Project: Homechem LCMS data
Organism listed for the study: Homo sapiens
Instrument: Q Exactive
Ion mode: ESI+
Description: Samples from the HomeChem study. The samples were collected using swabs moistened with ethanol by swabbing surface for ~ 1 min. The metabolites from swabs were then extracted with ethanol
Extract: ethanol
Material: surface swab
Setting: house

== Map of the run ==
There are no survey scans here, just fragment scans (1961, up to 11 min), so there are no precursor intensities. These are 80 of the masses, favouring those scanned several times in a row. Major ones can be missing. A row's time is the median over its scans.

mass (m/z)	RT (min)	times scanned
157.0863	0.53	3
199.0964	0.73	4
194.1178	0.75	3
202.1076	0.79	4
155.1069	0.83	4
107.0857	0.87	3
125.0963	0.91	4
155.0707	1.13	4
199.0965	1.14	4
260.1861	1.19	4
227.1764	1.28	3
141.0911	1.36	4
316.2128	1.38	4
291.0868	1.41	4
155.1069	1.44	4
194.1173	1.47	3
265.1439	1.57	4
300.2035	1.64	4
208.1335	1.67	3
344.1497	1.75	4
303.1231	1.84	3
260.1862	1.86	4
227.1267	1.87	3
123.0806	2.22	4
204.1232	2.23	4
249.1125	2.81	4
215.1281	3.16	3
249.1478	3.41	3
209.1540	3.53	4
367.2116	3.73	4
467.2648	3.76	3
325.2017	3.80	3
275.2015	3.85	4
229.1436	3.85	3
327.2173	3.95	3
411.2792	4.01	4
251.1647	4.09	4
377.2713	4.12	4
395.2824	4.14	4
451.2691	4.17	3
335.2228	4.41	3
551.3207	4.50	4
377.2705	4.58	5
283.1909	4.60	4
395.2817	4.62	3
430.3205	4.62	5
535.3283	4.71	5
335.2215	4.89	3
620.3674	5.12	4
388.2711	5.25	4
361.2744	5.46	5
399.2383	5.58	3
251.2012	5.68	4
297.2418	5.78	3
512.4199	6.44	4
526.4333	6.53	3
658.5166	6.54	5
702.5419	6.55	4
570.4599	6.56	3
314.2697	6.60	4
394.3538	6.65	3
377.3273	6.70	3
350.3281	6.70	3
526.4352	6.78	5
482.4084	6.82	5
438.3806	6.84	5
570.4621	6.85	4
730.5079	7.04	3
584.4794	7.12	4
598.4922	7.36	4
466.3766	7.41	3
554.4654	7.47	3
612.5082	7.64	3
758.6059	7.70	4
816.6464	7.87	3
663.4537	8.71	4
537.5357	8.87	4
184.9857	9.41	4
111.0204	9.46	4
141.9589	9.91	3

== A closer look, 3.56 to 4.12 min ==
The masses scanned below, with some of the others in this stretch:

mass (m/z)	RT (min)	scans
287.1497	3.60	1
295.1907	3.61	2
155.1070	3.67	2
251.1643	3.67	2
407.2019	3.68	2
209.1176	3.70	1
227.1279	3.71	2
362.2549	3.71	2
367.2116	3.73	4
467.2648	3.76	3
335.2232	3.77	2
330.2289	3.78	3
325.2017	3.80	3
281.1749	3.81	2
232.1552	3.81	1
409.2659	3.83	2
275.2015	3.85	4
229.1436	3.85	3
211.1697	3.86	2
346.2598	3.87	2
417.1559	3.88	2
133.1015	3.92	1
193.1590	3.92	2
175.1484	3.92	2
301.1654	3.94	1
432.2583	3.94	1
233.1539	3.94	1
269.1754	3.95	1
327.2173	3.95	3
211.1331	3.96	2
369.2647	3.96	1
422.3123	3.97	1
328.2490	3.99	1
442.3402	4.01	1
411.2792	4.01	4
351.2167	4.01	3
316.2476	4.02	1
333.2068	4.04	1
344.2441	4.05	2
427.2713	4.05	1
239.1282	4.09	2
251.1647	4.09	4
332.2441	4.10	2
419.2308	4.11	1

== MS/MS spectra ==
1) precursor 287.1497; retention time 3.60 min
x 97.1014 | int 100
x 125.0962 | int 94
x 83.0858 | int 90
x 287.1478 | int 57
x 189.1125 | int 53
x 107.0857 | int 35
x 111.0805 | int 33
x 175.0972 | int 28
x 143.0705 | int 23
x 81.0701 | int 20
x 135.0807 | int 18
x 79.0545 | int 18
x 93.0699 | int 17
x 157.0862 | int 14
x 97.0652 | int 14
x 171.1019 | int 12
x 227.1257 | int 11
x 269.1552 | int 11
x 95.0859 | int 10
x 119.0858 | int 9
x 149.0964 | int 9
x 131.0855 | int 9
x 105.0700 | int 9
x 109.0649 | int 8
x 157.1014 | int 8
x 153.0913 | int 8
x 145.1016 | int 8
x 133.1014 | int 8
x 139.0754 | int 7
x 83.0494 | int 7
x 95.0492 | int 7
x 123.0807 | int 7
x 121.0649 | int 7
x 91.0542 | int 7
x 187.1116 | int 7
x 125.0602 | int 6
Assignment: Composition C14H23O6+; not identified further.
Assigned peaks: 287.1478: precursor | 189.1125: C9H17O4+ loss of C5H6O2 | 187.1116: C13H15O+ | 175.0972: C8H15O4+ | 171.1019: C9H15O3+ | 157.1014: C12H13+ | 157.0862: C8H13O3+ | 153.0913: C9H13O2+ | 149.0964: C10H13O+ | 145.1016: C11H13+ | 143.0705: C7H11O3+ | 139.0754: C8H11O2+ | 133.1014: C10H13+ | 131.0855: C10H11+ | 125.0602: C7H9O2+ | 121.0649: C8H9O+ | 119.0858: C9H11+ | 111.0805: C7H11O+ | 109.0649: C7H9O+ | 107.0857: C8H11+ | 105.0700: C8H9+ | 97.1014: C7H13+ | 97.0652: C6H9O+ | 95.0859: C7H11+ | 95.0492: C6H7O+ | 93.0699: C7H9+ | 91.0542: C7H7+ | 83.0858: C6H11+ | 83.0494: C5H7O+ | 81.0701: C6H9+ | 79.0545: C6H7+

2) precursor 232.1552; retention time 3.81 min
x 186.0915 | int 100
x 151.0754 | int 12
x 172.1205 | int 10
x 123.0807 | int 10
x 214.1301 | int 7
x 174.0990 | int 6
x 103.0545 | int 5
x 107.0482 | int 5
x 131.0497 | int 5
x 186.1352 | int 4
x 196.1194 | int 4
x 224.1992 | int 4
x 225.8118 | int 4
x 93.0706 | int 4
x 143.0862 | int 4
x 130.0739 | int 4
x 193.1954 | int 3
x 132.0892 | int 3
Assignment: Composition C11H22NO4+; not identified further. A better scan would help confirm this. Some main peaks are unassigned, so the spectrum may be mixed.

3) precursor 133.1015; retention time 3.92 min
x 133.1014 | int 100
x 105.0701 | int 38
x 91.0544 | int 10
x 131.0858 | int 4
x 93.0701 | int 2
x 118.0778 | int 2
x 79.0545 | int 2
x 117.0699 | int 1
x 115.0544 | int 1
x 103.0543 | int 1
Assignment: Composition C10H13+; not identified further.
Assigned peaks: 133.1014: precursor | 105.0701: C8H9+ loss of C2H4 | 93.0701: C7H9+ loss of C3H4 | 91.0544: C7H7+ loss of C3H6 | 79.0545: C6H7+ loss of C4H6

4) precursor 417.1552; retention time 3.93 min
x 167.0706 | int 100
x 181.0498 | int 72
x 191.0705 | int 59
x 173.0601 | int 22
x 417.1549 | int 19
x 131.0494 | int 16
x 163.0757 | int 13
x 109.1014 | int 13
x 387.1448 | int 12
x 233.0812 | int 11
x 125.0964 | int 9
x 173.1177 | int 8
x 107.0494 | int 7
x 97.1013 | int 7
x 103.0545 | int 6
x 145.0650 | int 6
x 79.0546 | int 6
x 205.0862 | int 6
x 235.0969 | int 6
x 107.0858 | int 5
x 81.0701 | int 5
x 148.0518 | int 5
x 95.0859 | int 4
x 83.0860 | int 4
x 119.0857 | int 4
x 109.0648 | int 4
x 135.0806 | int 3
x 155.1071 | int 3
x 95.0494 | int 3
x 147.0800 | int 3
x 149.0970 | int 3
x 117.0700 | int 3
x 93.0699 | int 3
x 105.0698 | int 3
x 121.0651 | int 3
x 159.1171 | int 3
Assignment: Composition C22H25O8+; not identified further. Class: Furanoid lignans.
Assigned peaks: 417.1549: precursor | 387.1448: C21H23O7+ loss of CH2O | 235.0969: C13H15O4+ | 233.0812: C13H13O4+ | 205.0862: C12H13O3+ | 191.0705: C11H11O3+ | 181.0498: C9H9O4+ | 173.1177: C9H17O3+ | 173.0601: C11H9O2+ | 167.0706: C9H11O3+ | 163.0757: C10H11O2+ | 145.0650: C10H9O+ | 131.0494: C9H7O+ | 109.1014: C8H13+ | 107.0858: C8H11+ | 107.0494: C7H7O+ | 103.0545: C8H7+ | 97.1013: C7H13+ | 95.0859: C7H11+ | 81.0701: C6H9+ | 79.0546: C6H7+

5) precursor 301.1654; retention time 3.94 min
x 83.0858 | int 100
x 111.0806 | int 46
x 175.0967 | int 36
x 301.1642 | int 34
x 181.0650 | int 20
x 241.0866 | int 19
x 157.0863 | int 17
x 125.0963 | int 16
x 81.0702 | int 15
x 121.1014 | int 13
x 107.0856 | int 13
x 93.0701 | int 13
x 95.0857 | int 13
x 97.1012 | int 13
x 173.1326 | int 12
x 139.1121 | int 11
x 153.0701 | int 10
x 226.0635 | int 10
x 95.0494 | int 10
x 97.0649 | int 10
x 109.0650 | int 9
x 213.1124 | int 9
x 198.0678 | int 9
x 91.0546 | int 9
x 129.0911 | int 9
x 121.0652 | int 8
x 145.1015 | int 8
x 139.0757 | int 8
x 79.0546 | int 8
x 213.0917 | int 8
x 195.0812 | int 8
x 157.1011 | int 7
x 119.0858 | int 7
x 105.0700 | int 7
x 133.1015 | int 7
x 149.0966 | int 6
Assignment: Best ion formula, uncertain: C15H25O6+.
Assigned peaks: 301.1642: precursor | 213.1124: C11H17O4+ loss of C4H8O2 | 213.0917: C14H13O2+ | 175.0967: C8H15O4+ | 173.1326: C13H17+ | 157.1011: C12H13+ | 157.0863: C8H13O3+ | 153.0701: C12H9+ | 149.0966: C10H13O+ | 145.1015: C11H13+ | 139.1121: C9H15O+ | 139.0757: C8H11O2+ | 133.1015: C10H13+ | 129.0911: C7H13O2+ | 121.0652: C8H9O+ | 119.0858: C9H11+ | 111.0806: C7H11O+ | 109.0650: C7H9O+ | 107.0856: C8H11+ | 105.0700: C8H9+ | 97.1012: C7H13+ | 97.0649: C6H9O+ | 95.0857: C7H11+ | 95.0494: C6H7O+ | 93.0701: C7H9+ | 91.0546: C7H7+ | 83.0858: C6H11+ | 81.0702: C6H9+ | 79.0546: C6H7+

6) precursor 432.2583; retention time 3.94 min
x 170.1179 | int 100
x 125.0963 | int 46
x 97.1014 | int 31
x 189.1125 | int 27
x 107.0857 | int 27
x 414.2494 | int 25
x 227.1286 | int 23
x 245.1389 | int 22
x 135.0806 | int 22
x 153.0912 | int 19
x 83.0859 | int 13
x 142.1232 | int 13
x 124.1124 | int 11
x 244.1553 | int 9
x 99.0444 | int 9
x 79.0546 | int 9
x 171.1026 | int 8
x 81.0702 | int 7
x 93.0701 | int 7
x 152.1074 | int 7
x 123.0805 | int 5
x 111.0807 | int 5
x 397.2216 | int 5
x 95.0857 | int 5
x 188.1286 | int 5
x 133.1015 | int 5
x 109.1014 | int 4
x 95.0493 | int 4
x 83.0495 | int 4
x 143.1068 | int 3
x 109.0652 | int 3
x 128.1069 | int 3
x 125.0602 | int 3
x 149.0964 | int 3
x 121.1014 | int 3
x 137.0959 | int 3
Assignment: Ion C21H38NO8+, likely [M+H]+ of C21H37NO8; structure open.
Assigned peaks: 414.2494: C21H36NO7+ loss of H2O | 397.2216: C21H33O7+ loss of H2O + NH3 | 245.1389: C12H21O5+ | 244.1553: C12H22NO4+ | 227.1286: C12H19O4+ | 189.1125: C9H17O4+ | 188.1286: C9H18NO3+ | 171.1026: C9H15O3+ | 170.1179: C9H16NO2+ | 153.0912: C9H13O2+ | 152.1074: C9H14NO+ | 142.1232: C8H16NO+ | 133.1015: C10H13+ | 124.1124: C8H14N+ | 111.0807: C7H11O+ | 109.1014: C8H13+ | 107.0857: C8H11+ | 99.0444: C5H7O2+ | 97.1014: C7H13+ | 95.0857: C7H11+ | 95.0493: C6H7O+ | 93.0701: C7H9+ | 83.0859: C6H11+ | 81.0702: C6H9+ | 79.0546: C6H7+

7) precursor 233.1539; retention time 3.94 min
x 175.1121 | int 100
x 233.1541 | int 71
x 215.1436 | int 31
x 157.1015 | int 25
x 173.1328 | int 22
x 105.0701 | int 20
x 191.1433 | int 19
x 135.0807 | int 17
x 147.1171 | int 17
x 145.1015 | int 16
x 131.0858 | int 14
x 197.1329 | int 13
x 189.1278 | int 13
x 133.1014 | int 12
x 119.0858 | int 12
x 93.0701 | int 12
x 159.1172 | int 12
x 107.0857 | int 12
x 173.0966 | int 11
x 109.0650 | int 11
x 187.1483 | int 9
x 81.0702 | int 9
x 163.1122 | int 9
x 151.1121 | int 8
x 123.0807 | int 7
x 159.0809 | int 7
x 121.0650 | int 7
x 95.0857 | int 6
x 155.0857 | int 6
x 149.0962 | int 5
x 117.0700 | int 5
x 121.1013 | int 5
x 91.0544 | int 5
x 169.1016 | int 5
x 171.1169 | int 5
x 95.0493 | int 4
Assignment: Composition C15H21O2+; not identified further.
Assigned peaks: 233.1541: precursor | 215.1436: C15H19O+ loss of H2O | 197.1329: C15H17+ loss of 2 H2O | 191.1433: C13H19O+ loss of C2H2O | 189.1278: C13H17O+ loss of C2H4O | 187.1483: C14H19+ loss of CH2O2 | 175.1121: C12H15O+ loss of C3H6O | 173.1328: C13H17+ loss of C2H4O2 | 173.0966: C12H13O+ loss of C3H8O | 171.1169: C13H15+ loss of C2H6O2 | 169.1016: C13H13+ | 163.1122: C11H15O+ loss of C4H6O | 159.1172: C12H15+ loss of C3H6O2 | 159.0809: C11H11O+ loss of C4H10O | 157.1015: C12H13+ loss of C3H8O2 | 155.0857: C12H11+ | 151.1121: C10H15O+ loss of C5H6O | 149.0962: C10H13O+ loss of C5H8O | 147.1171: C11H15+ loss of C4H6O2 | 145.1015: C11H13+ loss of C4H8O2 | 133.1014: C10H13+ | 131.0858: C10H11+ | 121.0650: C8H9O+ | 119.0858: C9H11+ | 117.0700: C9H9+ | 109.0650: C7H9O+ | 107.0857: C8H11+ | 105.0701: C8H9+ | 95.0857: C7H11+ | 93.0701: C7H9+ | 91.0544: C7H7+ | 81.0702: C6H9+

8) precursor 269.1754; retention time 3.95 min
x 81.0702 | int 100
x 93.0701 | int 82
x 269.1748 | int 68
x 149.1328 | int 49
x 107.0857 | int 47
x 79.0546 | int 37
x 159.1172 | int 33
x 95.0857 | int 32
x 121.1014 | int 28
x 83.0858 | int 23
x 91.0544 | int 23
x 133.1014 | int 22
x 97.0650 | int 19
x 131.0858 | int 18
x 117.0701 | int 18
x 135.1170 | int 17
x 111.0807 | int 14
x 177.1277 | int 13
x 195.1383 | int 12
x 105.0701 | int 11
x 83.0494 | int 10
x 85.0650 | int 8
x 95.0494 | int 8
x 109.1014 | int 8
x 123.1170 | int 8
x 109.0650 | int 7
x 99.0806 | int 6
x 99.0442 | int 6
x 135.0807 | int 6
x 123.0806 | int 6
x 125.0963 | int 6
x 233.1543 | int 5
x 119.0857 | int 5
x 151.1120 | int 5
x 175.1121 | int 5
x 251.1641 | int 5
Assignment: Composition C15H25O4+; not identified further.
Assigned peaks: 269.1748: precursor | 251.1641: C15H23O3+ loss of H2O | 233.1543: C15H21O2+ loss of 2 H2O | 195.1383: C12H19O2+ loss of C3H6O2 | 177.1277: C12H17O+ loss of C3H8O3 | 175.1121: C12H15O+ | 159.1172: C12H15+ | 151.1120: C10H15O+ | 149.1328: C11H17+ | 135.1170: C10H15+ | 133.1014: C10H13+ | 131.0858: C10H11+ | 123.1170: C9H15+ | 119.0857: C9H11+ | 117.0701: C9H9+ | 111.0807: C7H11O+ | 109.1014: C8H13+ | 109.0650: C7H9O+ | 107.0857: C8H11+ | 105.0701: C8H9+ | 99.0806: C6H11O+ | 99.0442: C5H7O2+ | 97.0650: C6H9O+ | 95.0857: C7H11+ | 95.0494: C6H7O+ | 93.0701: C7H9+ | 91.0544: C7H7+ | 85.0650: C5H9O+ | 83.0858: C6H11+ | 83.0494: C5H7O+ | 81.0702: C6H9+ | 79.0546: C6H7+

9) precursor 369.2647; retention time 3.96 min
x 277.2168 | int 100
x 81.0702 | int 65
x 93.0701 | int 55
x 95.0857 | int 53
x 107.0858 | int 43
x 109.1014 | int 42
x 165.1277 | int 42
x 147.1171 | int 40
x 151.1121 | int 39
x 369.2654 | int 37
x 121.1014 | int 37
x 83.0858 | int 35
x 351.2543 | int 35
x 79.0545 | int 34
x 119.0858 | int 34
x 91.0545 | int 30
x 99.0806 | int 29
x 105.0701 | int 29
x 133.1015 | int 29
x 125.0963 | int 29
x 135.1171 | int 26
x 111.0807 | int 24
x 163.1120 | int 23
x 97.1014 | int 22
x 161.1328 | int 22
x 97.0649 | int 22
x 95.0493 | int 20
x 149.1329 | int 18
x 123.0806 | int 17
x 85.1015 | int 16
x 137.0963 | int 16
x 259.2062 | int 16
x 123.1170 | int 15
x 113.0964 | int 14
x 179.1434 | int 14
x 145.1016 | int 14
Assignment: Level 3: related to MG 18:2, with +O -H2 (+13.9793 Da). That gives C21H36O5 ([M+H]+). The scaffold is a hypothesis.
Assigned peaks: 369.2654: precursor | 351.2543: C21H35O4+ loss of H2O | 277.2168: C18H29O2+ loss of C3H8O3 | 259.2062: C18H27O+ | 179.1434: C12H19O+ | 165.1277: C11H17O+ | 163.1120: C11H15O+ | 161.1328: C12H17+ | 151.1121: C10H15O+ | 149.1329: C11H17+ | 147.1171: C11H15+ | 137.0963: C9H13O+ | 135.1171: C10H15+ | 133.1015: C10H13+ | 123.1170: C9H15+ | 119.0858: C9H11+ | 111.0807: C7H11O+ | 109.1014: C8H13+ | 107.0858: C8H11+ | 105.0701: C8H9+ | 99.0806: C6H11O+ | 97.1014: C7H13+ | 97.0649: C6H9O+ | 95.0857: C7H11+ | 95.0493: C6H7O+ | 93.0701: C7H9+ | 91.0545: C7H7+ | 85.1015: C6H13+ | 83.0858: C6H11+ | 81.0702: C6H9+ | 79.0545: C6H7+

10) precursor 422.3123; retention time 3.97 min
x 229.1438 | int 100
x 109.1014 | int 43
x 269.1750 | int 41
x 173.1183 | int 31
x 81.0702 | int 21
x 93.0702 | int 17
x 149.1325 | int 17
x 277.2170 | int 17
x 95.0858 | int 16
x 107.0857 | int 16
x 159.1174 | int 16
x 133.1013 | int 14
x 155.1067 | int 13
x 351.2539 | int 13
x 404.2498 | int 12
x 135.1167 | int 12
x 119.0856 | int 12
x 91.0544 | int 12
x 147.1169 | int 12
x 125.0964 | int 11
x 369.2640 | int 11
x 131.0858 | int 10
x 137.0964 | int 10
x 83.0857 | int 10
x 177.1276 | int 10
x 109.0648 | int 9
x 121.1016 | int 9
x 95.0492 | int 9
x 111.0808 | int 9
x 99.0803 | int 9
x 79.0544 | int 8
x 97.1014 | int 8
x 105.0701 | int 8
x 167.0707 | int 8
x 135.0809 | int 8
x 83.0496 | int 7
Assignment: Probably MG 18:1;O3, C21H40O7, as [M+NH4]+.
Assigned peaks: 369.2640: C21H37O5+ loss of 2 H2O + NH3 | 351.2539: C21H35O4+ | 277.2170: C18H29O2+ | 229.1438: C12H21O4+ | 177.1276: C12H17O+ | 173.1183: C9H17O3+ | 167.0707: C9H11O3+ | 159.1174: C12H15+ | 155.1067: C9H15O2+ | 149.1325: C11H17+ | 147.1169: C11H15+ | 137.0964: C9H13O+ | 135.1167: C10H15+ | 133.1013: C10H13+ | 131.0858: C10H11+ | 119.0856: C9H11+ | 111.0808: C7H11O+ | 109.1014: C8H13+ | 109.0648: C7H9O+ | 107.0857: C8H11+ | 105.0701: C8H9+ | 99.0803: C6H11O+ | 97.1014: C7H13+ | 95.0858: C7H11+ | 95.0492: C6H7O+ | 93.0702: C7H9+ | 91.0544: C7H7+ | 83.0857: C6H11+ | 83.0496: C5H7O+ | 81.0702: C6H9+ | 79.0544: C6H7+

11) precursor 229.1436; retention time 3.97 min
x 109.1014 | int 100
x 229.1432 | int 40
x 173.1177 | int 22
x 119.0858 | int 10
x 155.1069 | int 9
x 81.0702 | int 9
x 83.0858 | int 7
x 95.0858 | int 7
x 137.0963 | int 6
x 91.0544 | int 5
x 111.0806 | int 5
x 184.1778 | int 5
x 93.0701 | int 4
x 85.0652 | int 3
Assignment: Ion C12H21O4+, likely [M+H]+ of C12H20O4; structure open.
Assigned peaks: 229.1432: precursor | 173.1177: C9H17O3+ loss of C3H4O | 155.1069: C9H15O2+ loss of C3H6O2 | 137.0963: C9H13O+ loss of C3H8O3 | 119.0858: C9H11+ | 111.0806: C7H11O+ | 109.1014: C8H13+ | 95.0858: C7H11+ | 91.0544: C7H7+ | 83.0858: C6H11+ | 81.0702: C6H9+

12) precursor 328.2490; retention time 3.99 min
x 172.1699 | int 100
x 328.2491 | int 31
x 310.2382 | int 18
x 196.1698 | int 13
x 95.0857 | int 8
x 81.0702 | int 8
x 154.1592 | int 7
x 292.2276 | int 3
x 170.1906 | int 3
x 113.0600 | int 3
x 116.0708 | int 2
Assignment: Composition C18H34NO4+; not identified further.
Assigned peaks: 328.2491: precursor | 310.2382: C18H32NO3+ loss of H2O | 196.1698: C12H22NO+ | 172.1699: C10H22NO+ | 154.1592: C10H20N+ | 95.0857: C7H11+ | 81.0702: C6H9+

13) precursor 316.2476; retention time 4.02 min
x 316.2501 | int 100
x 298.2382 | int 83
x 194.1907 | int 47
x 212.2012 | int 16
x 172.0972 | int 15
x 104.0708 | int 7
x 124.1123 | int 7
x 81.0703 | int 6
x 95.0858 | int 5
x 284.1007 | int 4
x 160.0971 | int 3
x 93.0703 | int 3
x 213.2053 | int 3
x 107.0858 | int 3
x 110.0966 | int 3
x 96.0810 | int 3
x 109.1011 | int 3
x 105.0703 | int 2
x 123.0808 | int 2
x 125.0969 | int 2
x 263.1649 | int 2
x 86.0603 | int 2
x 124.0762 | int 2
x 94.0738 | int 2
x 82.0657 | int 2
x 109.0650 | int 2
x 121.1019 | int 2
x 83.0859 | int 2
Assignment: Best ion formula, uncertain: C17H34NO4+.
Assigned peaks: 316.2501: precursor | 298.2382: C17H32NO3+ loss of H2O | 212.2012: C13H26NO+ | 194.1907: C13H24N+ | 172.0972: C8H14NO3+ | 124.1123: C8H14N+ | 104.0708: C4H10NO2+ | 95.0858: C7H11+ | 81.0703: C6H9+

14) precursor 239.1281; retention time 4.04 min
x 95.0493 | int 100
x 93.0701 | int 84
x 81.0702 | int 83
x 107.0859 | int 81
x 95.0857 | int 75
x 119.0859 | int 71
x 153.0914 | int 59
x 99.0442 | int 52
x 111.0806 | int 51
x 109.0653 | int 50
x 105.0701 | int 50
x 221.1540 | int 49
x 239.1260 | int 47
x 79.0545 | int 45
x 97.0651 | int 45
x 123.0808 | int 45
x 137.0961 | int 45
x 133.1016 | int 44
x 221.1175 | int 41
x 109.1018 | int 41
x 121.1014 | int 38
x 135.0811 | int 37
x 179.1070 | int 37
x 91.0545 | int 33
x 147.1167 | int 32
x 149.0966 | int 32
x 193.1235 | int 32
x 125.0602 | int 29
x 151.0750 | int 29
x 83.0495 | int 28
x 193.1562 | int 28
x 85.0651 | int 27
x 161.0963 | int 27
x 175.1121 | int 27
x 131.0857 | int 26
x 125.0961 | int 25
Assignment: Composition C13H19O4+; not identified further.
Assigned peaks: 239.1260: precursor | 221.1175: C13H17O3+ loss of H2O | 193.1235: C12H17O2+ loss of CH2O2 | 179.1070: C11H15O2+ loss of C2H4O2 | 175.1121: C12H15O+ loss of CH2O2 + H2O | 161.0963: C11H13O+ loss of C2H6O3 | 153.0914: C9H13O2+ loss of C4H6O2 | 151.0750: C9H11O2+ loss of C4H8O2 | 149.0966: C10H13O+ loss of C3H6O3 | 147.1167: C11H15+ loss of C2H4O4 | 137.0961: C9H13O+ | 133.1016: C10H13+ | 131.0857: C10H11+ | 125.0602: C7H9O2+ | 119.0859: C9H11+ | 111.0806: C7H11O+ | 109.1018: C8H13+ | 109.0653: C7H9O+ | 107.0859: C8H11+ | 105.0701: C8H9+ | 99.0442: C5H7O2+ | 97.0651: C6H9O+ | 95.0857: C7H11+ | 95.0493: C6H7O+ | 93.0701: C7H9+ | 91.0545: C7H7+ | 85.0651: C5H9O+ | 83.0495: C5H7O+ | 81.0702: C6H9+ | 79.0545: C6H7+

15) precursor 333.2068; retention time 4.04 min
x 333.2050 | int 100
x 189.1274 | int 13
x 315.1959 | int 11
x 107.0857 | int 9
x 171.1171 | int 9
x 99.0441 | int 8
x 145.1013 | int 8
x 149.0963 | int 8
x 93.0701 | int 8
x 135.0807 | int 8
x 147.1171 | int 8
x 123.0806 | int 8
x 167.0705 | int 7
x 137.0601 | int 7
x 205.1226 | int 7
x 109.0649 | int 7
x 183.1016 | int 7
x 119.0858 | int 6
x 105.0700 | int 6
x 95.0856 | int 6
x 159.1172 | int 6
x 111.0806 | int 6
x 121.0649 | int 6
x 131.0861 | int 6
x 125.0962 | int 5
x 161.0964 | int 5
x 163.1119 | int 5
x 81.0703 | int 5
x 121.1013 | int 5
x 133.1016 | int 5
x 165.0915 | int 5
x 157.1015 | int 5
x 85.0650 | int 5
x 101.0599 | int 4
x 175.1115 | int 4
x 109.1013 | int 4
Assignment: Composition C20H29O4+; not identified further.
Assigned peaks: 333.2050: precursor | 315.1959: C20H27O3+ loss of H2O | 205.1226: C13H17O2+ | 189.1274: C13H17O+ | 183.1016: C10H15O3+ | 175.1115: C12H15O+ | 171.1171: C13H15+ | 167.0705: C9H11O3+ | 165.0915: C10H13O2+ | 163.1119: C11H15O+ | 161.0964: C11H13O+ | 159.1172: C12H15+ | 157.1015: C12H13+ | 149.0963: C10H13O+ | 147.1171: C11H15+ | 145.1013: C11H13+ | 137.0601: C8H9O2+ | 133.1016: C10H13+ | 131.0861: C10H11+ | 121.0649: C8H9O+ | 119.0858: C9H11+ | 111.0806: C7H11O+ | 109.1013: C8H13+ | 109.0649: C7H9O+ | 107.0857: C8H11+ | 105.0700: C8H9+ | 101.0599: C5H9O2+ | 99.0441: C5H7O2+ | 95.0856: C7H11+ | 93.0701: C7H9+ | 85.0650: C5H9O+ | 81.0703: C6H9+

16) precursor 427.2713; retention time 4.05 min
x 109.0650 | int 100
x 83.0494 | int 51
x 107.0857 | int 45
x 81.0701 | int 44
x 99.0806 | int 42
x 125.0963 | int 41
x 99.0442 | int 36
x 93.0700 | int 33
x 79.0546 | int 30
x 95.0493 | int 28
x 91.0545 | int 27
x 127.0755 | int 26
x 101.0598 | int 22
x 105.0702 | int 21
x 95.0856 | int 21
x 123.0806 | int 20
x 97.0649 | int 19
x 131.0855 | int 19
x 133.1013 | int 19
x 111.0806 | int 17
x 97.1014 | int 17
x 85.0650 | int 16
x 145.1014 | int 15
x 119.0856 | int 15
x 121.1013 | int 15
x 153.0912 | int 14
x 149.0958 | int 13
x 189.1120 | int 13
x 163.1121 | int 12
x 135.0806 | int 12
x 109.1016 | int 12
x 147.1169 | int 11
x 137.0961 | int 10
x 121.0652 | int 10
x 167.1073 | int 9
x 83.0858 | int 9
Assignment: Level 4: C23H38O7 | [M+H]+.
Assigned peaks: 189.1120: C9H17O4+ | 167.1073: C10H15O2+ | 163.1121: C11H15O+ | 153.0912: C9H13O2+ | 149.0958: C10H13O+ | 147.1169: C11H15+ | 145.1014: C11H13+ | 137.0961: C9H13O+ | 133.1013: C10H13+ | 131.0855: C10H11+ | 127.0755: C7H11O2+ | 121.0652: C8H9O+ | 119.0856: C9H11+ | 111.0806: C7H11O+ | 109.1016: C8H13+ | 109.0650: C7H9O+ | 107.0857: C8H11+ | 105.0702: C8H9+ | 101.0598: C5H9O2+ | 99.0806: C6H11O+ | 99.0442: C5H7O2+ | 97.1014: C7H13+ | 97.0649: C6H9O+ | 95.0856: C7H11+ | 95.0493: C6H7O+ | 93.0700: C7H9+ | 91.0545: C7H7+ | 85.0650: C5H9O+ | 83.0858: C6H11+ | 83.0494: C5H7O+ | 81.0701: C6H9+ | 79.0546: C6H7+

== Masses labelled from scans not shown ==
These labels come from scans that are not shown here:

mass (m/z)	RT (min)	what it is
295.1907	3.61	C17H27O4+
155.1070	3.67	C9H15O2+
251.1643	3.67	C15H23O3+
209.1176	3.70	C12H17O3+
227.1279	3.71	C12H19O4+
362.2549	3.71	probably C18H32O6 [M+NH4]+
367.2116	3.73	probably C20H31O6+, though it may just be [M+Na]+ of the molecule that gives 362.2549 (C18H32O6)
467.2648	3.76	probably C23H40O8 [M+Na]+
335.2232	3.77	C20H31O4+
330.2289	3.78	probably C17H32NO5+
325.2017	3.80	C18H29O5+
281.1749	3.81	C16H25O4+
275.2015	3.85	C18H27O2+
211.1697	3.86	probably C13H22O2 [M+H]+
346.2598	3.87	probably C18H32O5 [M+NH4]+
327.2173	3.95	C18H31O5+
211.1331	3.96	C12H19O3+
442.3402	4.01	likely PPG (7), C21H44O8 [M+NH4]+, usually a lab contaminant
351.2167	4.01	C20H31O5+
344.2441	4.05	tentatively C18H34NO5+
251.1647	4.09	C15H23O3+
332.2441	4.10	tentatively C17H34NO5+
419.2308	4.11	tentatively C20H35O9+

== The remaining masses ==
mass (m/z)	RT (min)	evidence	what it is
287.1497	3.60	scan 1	C14H23O6+
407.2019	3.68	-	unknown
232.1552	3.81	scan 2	probably C11H22NO4+ (the spectrum may be mixed)
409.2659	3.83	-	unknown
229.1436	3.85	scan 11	probably C12H20O4 [M+H]+
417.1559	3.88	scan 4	C22H25O8+
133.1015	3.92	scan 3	C10H13+
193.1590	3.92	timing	probably [M+H-H2O]+ of the molecule that gives 211.1697 (C13H22O2)
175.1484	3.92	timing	probably [M+H-2H2O]+ of the molecule that gives 211.1697 (C13H22O2)
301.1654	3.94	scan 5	tentatively C15H25O6+
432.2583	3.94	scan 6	probably C21H37NO8 [M+H]+
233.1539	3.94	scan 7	C15H21O2+
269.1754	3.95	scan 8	C15H25O4+
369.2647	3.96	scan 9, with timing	probably [M+H-2H2O]+ of the molecule that gives 422.3123 (likely MG 18:1;O3)
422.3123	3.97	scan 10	likely MG 18:1;O3, C21H40O7 [M+NH4]+
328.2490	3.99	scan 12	C18H34NO4+
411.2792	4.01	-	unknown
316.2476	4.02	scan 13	tentatively C17H34NO4+
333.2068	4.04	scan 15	C20H29O4+
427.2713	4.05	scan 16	probably C23H38O7 [M+H]+
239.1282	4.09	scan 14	C13H19O4+

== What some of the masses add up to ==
- At 3.86 min, 3 masses probably come from one molecule, C13H22O2: 211.1697 [M+H]+, 193.1590 [M+H-H2O]+ and 175.1484 [M+H-2H2O]+.
- At 3.97 min, 2 masses probably come from one molecule, likely MG 18:1;O3 (C21H40O7): 422.3123 [M+NH4]+ and 369.2647 [M+H-2H2O]+.